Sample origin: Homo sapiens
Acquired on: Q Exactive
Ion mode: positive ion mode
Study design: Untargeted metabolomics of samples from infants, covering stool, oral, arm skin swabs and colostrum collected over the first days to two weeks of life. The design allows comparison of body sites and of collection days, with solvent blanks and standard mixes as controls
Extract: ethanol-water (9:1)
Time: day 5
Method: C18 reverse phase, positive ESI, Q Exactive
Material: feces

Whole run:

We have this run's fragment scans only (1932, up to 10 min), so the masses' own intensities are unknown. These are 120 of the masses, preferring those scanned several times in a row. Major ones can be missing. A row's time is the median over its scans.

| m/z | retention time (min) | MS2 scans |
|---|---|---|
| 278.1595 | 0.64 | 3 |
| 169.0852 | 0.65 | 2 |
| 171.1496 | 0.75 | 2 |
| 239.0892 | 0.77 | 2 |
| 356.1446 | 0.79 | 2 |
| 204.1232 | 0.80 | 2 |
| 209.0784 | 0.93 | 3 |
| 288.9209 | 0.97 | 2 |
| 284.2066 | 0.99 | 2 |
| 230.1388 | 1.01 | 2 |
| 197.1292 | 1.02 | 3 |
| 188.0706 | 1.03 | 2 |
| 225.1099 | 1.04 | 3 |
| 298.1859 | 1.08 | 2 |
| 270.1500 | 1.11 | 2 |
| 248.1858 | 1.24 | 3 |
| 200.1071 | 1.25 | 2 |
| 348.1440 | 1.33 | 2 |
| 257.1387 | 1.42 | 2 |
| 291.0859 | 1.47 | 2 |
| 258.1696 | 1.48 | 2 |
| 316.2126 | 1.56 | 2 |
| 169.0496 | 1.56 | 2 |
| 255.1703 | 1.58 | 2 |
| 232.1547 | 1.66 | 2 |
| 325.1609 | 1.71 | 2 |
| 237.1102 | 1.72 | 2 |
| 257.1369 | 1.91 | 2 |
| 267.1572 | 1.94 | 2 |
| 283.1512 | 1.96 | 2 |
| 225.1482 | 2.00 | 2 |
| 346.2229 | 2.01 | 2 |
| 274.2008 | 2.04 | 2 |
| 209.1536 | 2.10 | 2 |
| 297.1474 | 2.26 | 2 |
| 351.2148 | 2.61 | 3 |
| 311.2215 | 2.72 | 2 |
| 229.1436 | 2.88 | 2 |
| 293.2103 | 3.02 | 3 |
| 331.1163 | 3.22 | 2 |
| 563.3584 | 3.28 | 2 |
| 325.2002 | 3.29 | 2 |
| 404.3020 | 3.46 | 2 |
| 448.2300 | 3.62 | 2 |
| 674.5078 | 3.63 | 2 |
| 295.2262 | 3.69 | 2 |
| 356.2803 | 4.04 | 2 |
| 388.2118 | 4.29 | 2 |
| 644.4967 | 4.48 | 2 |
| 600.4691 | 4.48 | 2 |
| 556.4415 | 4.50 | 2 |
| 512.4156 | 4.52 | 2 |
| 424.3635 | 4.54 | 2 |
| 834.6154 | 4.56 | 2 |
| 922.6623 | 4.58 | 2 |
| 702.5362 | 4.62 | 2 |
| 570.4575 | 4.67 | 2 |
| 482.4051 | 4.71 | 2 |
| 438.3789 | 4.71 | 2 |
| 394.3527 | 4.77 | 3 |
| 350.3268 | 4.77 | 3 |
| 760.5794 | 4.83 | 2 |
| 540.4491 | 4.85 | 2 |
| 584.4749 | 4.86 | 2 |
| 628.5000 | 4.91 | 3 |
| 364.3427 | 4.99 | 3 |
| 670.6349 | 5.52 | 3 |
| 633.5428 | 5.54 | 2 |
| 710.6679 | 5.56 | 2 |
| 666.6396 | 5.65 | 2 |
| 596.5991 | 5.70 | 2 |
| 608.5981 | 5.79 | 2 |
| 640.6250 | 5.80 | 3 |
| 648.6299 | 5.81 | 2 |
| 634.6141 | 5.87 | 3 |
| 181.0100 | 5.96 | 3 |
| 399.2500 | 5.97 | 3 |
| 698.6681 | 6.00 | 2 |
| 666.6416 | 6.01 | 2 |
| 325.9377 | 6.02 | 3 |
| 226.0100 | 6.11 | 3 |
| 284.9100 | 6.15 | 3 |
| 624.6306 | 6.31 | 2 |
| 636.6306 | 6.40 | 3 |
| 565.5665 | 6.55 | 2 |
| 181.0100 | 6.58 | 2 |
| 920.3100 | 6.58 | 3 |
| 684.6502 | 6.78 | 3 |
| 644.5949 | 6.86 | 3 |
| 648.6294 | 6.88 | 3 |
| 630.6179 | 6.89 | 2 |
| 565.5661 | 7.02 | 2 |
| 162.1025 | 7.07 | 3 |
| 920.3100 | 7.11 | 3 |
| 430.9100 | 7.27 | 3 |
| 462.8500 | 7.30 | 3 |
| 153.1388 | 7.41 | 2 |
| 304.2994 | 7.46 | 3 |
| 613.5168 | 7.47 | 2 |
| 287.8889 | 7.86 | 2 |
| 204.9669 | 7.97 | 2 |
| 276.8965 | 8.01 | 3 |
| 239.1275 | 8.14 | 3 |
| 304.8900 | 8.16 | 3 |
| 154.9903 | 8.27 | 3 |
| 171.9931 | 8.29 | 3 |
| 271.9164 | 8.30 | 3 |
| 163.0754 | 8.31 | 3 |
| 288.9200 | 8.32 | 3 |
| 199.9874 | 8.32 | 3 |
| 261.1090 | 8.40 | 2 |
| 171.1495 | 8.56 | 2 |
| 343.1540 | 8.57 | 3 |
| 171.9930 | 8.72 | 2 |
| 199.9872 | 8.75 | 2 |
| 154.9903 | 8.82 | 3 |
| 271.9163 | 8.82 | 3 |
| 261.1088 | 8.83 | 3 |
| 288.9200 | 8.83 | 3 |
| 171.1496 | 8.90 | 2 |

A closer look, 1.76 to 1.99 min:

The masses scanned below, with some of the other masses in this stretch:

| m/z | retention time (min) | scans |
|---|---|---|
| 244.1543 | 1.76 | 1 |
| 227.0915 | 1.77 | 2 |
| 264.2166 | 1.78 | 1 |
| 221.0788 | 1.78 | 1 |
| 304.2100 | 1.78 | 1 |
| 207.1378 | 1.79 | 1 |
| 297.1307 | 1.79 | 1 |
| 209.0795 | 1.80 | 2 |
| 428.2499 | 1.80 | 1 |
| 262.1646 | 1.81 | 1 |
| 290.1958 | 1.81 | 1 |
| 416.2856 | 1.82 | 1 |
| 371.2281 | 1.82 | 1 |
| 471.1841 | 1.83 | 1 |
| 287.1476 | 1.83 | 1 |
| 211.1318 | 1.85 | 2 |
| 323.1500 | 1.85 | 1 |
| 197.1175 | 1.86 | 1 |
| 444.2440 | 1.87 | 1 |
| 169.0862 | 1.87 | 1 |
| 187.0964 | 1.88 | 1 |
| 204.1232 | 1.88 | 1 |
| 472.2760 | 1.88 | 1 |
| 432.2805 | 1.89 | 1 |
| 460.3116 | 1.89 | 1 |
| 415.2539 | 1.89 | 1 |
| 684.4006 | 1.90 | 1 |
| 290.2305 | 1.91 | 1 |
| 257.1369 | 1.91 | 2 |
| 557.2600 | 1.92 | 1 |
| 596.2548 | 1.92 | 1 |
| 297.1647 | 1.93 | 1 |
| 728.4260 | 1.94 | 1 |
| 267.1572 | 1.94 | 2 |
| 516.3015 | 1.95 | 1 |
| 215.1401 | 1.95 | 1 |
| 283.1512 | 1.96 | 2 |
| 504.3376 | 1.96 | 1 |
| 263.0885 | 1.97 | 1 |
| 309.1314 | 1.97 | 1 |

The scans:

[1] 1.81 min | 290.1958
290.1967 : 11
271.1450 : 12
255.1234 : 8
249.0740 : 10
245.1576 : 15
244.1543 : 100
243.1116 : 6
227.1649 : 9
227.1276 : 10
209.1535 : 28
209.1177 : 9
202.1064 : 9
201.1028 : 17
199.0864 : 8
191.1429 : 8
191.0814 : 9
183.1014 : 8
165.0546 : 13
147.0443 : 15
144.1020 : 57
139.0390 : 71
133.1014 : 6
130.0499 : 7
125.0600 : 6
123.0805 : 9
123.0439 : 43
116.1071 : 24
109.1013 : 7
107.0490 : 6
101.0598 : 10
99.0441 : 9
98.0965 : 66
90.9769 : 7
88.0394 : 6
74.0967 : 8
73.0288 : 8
Mass differences fit C2H6O to 244.1543. Tentative composition C14H28NO5+. This scan alone may not settle the call. Estimated probability 0.73.

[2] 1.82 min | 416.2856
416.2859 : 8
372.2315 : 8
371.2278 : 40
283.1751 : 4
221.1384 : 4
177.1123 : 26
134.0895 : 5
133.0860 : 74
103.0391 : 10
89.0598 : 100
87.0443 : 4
Mass differences fit C2H7N to 371.2278. Fragment formulas: 371.2278 C16H35O9+, 221.1384 C10H21O5+, 177.1123 C8H17O4+, 133.0860 C6H13O3+, 103.0391 C4H7O3+, 89.0598 C4H9O2+. C18H42NO9+; most likely C18H38O9 as [M+NH4]+. No structure assigned. Estimated probability 0.84.
Candidates for C18H38O9 [M+NH4]+, with the chance of each:
  3,6,9,12,15,18,21,24-octaoxahexacosan-1-ol, CCOCCOCCOCCOCCOCCOCCOCCOCCO 41%
  not listed 59%

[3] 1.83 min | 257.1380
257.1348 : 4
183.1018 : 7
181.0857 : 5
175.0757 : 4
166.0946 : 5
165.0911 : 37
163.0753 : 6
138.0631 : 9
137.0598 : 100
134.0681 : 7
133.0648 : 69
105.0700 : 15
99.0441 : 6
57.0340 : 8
Tentatively 2-[4-(3-Hydroxypropyl)-2-methoxyphenoxy]-1,3-propanediol, COc1cc(CCCO)ccc1OC(CO)CO (C13H20O5, [M+H]+). Estimated probability 0.63. Likely class: Phenol ethers.
Candidates for C13H20O5 [M+H]+, with the chance of each:
  2-[4-(3-Hydroxypropyl)-2-methoxyphenoxy]-1,3-propanediol, COc1cc(CCCO)ccc1OC(CO)CO 63%
  not listed 37%

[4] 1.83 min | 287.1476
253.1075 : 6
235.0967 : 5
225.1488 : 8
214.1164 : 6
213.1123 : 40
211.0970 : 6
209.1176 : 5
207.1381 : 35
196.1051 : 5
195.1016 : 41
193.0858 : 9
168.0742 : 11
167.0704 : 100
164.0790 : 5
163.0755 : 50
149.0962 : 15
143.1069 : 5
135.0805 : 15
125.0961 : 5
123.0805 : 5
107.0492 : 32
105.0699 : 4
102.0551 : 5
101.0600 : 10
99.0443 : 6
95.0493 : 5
Fragments: 213.1123 C11H17O4+, 207.1381 C13H19O2+, 195.1016 C11H15O3+, 167.0704 C9H11O3+, 135.0805 C9H11O+, 107.0492 C7H7O+. C14H23O6+; most likely C14H22O6 as [M+H]+. No structure assigned. Estimated probability 0.86.
Candidates for C14H22O6 [M+H]+, with the chance of each:
  COc1cc(CCCO)cc(OC)c1OC(CO)CO 14%
  not listed 86%

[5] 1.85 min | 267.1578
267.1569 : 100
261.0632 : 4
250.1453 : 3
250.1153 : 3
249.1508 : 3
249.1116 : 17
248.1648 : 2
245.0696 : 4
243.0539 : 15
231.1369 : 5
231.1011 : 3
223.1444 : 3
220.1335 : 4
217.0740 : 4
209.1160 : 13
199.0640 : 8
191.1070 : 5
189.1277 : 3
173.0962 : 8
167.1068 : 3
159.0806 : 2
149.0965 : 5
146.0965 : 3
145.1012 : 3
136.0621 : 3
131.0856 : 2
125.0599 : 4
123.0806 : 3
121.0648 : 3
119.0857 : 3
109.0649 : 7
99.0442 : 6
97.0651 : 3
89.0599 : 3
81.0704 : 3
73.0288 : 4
Mass differences fit 2 H2O to 231.1369. Low-mass fragments fit 146.0965 C10H12N+, 145.1012 C11H13+, 119.0857 C9H11+, 89.0599 C4H9O2+, 73.0288 C3H5O2+. Possible markers: 89.0599 (polyethylene glycol unit).

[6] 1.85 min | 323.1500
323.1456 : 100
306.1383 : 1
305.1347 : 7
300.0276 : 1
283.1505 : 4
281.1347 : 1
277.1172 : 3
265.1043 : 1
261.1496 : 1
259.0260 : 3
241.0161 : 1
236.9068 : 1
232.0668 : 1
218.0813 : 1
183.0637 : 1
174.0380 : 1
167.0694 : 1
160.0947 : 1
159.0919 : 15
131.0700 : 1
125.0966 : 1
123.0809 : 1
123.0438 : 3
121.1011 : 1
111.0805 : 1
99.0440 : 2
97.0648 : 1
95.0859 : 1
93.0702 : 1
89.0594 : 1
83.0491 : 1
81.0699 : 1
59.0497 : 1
Low-mass fragments fit 121.1011 C9H13+, 95.0859 C7H11+, 89.0594 C4H9O2+, 81.0699 C6H9+.

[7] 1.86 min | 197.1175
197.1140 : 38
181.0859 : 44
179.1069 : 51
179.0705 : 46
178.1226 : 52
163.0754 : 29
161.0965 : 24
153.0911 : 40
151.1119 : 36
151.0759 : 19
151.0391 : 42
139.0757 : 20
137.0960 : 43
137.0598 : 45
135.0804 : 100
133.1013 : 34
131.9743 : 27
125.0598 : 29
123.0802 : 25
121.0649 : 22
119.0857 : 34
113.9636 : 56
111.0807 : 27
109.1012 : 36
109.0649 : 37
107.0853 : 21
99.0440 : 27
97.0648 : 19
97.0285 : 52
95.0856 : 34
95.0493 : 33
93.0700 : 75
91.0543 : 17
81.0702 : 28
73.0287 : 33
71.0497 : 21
Mass differences fit H2O to 179.1069, CH2O2 to 151.1119, C2H4O2 to 137.0960, CH2O2 + H2O to 133.1013. Low-mass fragments fit 133.1013 C10H13+, 119.0857 C9H11+, 109.1012 C8H13+, 95.0856 C7H11+, 93.0700 C7H9+.

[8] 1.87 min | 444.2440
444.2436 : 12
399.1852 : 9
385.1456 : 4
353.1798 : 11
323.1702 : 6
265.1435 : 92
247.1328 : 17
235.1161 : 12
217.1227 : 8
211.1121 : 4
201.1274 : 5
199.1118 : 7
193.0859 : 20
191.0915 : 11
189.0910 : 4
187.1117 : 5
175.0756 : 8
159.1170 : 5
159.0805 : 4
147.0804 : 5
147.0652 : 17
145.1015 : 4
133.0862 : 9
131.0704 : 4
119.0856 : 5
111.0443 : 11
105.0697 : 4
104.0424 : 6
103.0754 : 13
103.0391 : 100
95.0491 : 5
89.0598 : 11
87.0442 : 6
Mass differences fit C3H9NO2 to 353.1798. C19H34N5O7+; most likely C19H33N5O7 as [M+H]+. No structure assigned. This scan alone may not settle the call. Estimated probability 0.73.

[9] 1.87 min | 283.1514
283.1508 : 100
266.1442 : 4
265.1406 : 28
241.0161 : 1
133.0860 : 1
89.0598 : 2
Mass differences fit H2O to 265.1406. Assigned ions: 265.1406 C13H22NaO4+, 133.0860 C6H13O3+, 89.0598 C4H9O2+. C13H24NaO5+; most likely C13H24O5 as [M+Na]+. No structure assigned. Estimated probability 0.78.

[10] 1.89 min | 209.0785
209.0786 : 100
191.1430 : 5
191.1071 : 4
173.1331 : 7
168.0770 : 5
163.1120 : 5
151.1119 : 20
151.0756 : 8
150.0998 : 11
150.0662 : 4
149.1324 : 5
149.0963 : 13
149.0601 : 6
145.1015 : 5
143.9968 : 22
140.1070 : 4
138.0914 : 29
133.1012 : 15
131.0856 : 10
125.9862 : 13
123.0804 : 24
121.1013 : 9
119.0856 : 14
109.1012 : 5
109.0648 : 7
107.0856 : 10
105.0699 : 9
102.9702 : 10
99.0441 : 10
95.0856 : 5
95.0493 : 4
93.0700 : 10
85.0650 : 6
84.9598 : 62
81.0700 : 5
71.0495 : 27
The ion is C9H14NaO4+. Another ion of the same compound would help confirm this. Some main peaks are unassigned, so the spectrum may be mixed.

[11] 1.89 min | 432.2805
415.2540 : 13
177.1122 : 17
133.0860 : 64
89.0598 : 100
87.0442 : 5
Mass differences fit NH3 to 415.2540. Likely Nonaethylene glycol, OCCOCCOCCOCCOCCOCCOCCOCCOCCO (C18H38O10, [M+NH4]+). Estimated probability 0.88.
Candidates for C18H38O10 [M+NH4]+, with the chance of each:
  Nonaethylene glycol, OCCOCCOCCOCCOCCOCCOCCOCCOCCO 88%
  not listed 12%

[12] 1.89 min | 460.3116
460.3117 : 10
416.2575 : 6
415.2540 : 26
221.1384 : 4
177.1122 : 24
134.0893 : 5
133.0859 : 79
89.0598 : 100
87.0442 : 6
Mass differences fit C2H7N to 415.2540. Peaks explained: 415.2540 C18H39O10+, 177.1122 C8H17O4+, 133.0859 C6H13O3+, 89.0598 C4H9O2+. Tentatively PEG-10EO, CCOCCOCCOCCOCCOCCOCCOCCOCCOCCO (C20H42O10, [M+NH4]+). Estimated probability 0.55.
Candidates for C20H42O10 [M+NH4]+, with the chance of each:
  PEG-10EO, CCOCCOCCOCCOCCOCCOCCOCCOCCOCCO 55%
  not listed 45%

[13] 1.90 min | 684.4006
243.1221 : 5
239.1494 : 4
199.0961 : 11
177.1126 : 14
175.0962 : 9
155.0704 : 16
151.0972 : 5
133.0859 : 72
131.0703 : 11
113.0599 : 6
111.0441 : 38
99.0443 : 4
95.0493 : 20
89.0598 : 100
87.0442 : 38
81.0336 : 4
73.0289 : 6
Low-mass fragments fit 89.0598 C4H9O2+, 87.0442 C4H7O2+, 73.0289 C3H5O2+. Possible markers: 89.0598 (polyethylene glycol unit).

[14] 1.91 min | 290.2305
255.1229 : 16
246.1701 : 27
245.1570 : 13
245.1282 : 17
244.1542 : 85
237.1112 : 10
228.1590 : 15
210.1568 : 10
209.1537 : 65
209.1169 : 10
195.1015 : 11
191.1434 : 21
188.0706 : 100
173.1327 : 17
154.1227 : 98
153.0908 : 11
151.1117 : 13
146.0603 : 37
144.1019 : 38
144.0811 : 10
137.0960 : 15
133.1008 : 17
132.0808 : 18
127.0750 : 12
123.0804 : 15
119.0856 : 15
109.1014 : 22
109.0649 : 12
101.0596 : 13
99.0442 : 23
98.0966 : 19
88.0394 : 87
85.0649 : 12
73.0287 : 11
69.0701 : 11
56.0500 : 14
Tentative composition C15H32NO4+. Estimated probability 0.56.

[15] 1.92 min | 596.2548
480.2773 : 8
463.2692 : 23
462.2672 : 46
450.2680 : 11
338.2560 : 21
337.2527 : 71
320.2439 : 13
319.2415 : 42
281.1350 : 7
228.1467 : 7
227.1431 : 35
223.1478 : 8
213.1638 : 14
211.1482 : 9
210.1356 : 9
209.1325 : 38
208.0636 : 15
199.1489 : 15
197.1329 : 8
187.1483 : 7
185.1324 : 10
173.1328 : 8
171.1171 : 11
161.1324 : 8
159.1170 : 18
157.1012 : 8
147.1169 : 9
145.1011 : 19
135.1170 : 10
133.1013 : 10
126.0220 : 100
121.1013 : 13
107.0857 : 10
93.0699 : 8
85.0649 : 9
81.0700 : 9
Tentatively 3-Sulfocholyltaurine, CC(CCC(=O)NCCS(=O)(=O)O)C1CCC2C3C(O)CC4CC(OS(=O)(=O)O)CCC4(C)C3CC(O)C12C or a related isomer (C26H45NO10S2, [M+H]+). Estimated probability 0.52. Likely class: Steroids and steroid derivatives.
Candidates for C26H45NO10S2 [M+H]+, with the chance of each:
  3-Sulfocholyltaurine, CC(CCC(=O)NCCS(=O)(=O)O)C1CCC2C3C(O)CC4CC(OS(=O)(=O)O)CCC4(C)C3CC(O)C12C 40%
  CC(CCC(=O)NCCS(=O)(=O)O)C1CCC2C3C(OS(=O)(=O)O)CC4CC(O)CCC4(C)C3CC(O)C12C 13%
  CC(CCC(=O)NCCS(=O)(=O)O)C1CCC2C3C(OS(=O)(=O)O)C(O)C4CC(O)CCC4(C)C3CCC12C 6%
  not listed 41%

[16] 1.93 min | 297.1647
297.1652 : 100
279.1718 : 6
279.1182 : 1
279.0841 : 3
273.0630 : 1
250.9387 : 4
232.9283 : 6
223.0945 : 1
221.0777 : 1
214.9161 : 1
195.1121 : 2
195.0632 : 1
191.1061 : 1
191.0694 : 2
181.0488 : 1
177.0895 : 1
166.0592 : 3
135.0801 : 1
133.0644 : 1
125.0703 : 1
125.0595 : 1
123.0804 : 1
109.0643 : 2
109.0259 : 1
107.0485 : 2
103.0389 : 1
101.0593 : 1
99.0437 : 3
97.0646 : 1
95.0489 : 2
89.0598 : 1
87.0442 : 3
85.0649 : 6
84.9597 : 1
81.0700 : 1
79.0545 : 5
Tentative composition C14H26NaO5+. This scan alone may not settle the call. Estimated probability 0.73.

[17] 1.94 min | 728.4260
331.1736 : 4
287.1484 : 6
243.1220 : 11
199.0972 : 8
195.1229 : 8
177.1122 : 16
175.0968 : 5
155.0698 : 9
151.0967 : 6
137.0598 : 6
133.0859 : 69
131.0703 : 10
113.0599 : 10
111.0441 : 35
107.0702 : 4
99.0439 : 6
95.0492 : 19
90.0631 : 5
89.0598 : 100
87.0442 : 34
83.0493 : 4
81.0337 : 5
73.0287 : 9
Low-mass fragments fit 89.0598 C4H9O2+, 87.0442 C4H7O2+, 73.0287 C3H5O2+. Possible markers: 89.0598 (polyethylene glycol unit).

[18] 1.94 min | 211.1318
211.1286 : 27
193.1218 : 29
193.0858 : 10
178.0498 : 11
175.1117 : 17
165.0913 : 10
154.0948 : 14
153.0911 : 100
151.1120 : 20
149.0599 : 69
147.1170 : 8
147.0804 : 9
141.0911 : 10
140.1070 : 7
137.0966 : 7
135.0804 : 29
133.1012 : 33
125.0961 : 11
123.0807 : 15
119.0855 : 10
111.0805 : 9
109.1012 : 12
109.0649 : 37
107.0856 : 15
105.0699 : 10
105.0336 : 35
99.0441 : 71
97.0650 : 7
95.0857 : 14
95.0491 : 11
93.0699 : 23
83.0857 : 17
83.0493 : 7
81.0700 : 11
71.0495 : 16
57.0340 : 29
Mass differences fit H2O to 193.1218, 2 H2O to 175.1117, C2H4O2 to 151.1120. C12H19O3+; most likely C12H18O3 as [M+H]+. No structure assigned. Estimated probability 0.88.

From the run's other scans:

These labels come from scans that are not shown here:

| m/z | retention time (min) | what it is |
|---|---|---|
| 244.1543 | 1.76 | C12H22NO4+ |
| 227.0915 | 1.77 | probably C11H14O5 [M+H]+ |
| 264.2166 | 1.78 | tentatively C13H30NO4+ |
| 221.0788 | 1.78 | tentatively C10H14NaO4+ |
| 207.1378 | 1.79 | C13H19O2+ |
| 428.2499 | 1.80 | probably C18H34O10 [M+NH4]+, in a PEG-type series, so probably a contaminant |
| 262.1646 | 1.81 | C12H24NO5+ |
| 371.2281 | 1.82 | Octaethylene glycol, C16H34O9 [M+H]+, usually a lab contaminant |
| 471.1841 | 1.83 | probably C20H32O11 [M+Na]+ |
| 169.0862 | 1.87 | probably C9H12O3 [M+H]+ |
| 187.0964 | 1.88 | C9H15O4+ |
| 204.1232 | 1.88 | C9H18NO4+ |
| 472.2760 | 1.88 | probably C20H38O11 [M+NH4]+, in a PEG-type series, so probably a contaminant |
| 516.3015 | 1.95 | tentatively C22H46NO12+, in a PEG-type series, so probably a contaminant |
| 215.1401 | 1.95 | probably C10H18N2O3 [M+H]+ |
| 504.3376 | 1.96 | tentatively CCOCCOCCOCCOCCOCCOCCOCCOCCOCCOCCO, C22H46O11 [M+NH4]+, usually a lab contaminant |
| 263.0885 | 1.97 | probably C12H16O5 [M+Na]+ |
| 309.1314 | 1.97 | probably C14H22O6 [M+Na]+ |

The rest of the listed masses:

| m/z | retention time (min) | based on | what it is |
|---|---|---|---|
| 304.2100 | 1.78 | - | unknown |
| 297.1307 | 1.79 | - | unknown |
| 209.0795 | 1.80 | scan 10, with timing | probably C9H14NaO4+ (the spectrum may be mixed), though it may just be [M+H-H2O]+ of the molecule that gives 227.0915 (C11H14O5) |
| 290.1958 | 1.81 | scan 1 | tentatively C14H28NO5+ |
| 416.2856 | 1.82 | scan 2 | probably C18H38O9 [M+NH4]+, in a PEG-type series, so probably a contaminant |
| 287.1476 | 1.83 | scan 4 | probably C14H22O6 [M+H]+ |
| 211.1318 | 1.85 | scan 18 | probably C12H18O3 [M+H]+ |
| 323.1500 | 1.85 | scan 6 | unknown |
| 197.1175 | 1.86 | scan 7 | unknown |
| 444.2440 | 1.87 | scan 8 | probably C19H33N5O7 [M+H]+ |
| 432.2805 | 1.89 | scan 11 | likely Nonaethylene glycol, C18H38O10 [M+NH4]+, usually a lab contaminant |
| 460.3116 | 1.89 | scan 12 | tentatively PEG-10EO, C20H42O10 [M+NH4]+, usually a lab contaminant |
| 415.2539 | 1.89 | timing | probably [M+H]+ of the molecule that gives 432.2805 (likely Nonaethylene glycol), usually a lab contaminant |
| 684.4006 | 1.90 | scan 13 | unknown |
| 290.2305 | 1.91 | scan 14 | tentatively C15H32NO4+ |
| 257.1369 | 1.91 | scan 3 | tentatively 2-[4-(3-Hydroxypropyl)-2-methoxyphenoxy]-1,3-propanediol, C13H20O5 [M+H]+ |
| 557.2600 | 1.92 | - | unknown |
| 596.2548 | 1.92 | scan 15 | tentatively 3-Sulfocholyltaurine or an isomer, C26H45NO10S2 [M+H]+ |
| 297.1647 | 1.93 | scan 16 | tentatively C14H26NaO5+ |
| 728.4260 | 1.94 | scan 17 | unknown |
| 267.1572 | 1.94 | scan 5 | unknown |
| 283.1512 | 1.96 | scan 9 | probably C13H24O5 [M+Na]+ |

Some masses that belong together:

- At 1.89 min, 2 masses probably come from one molecule, likely Nonaethylene glycol (C18H38O10), usually a lab contaminant: 432.2805 [M+NH4]+ and 415.2539 [M+H]+.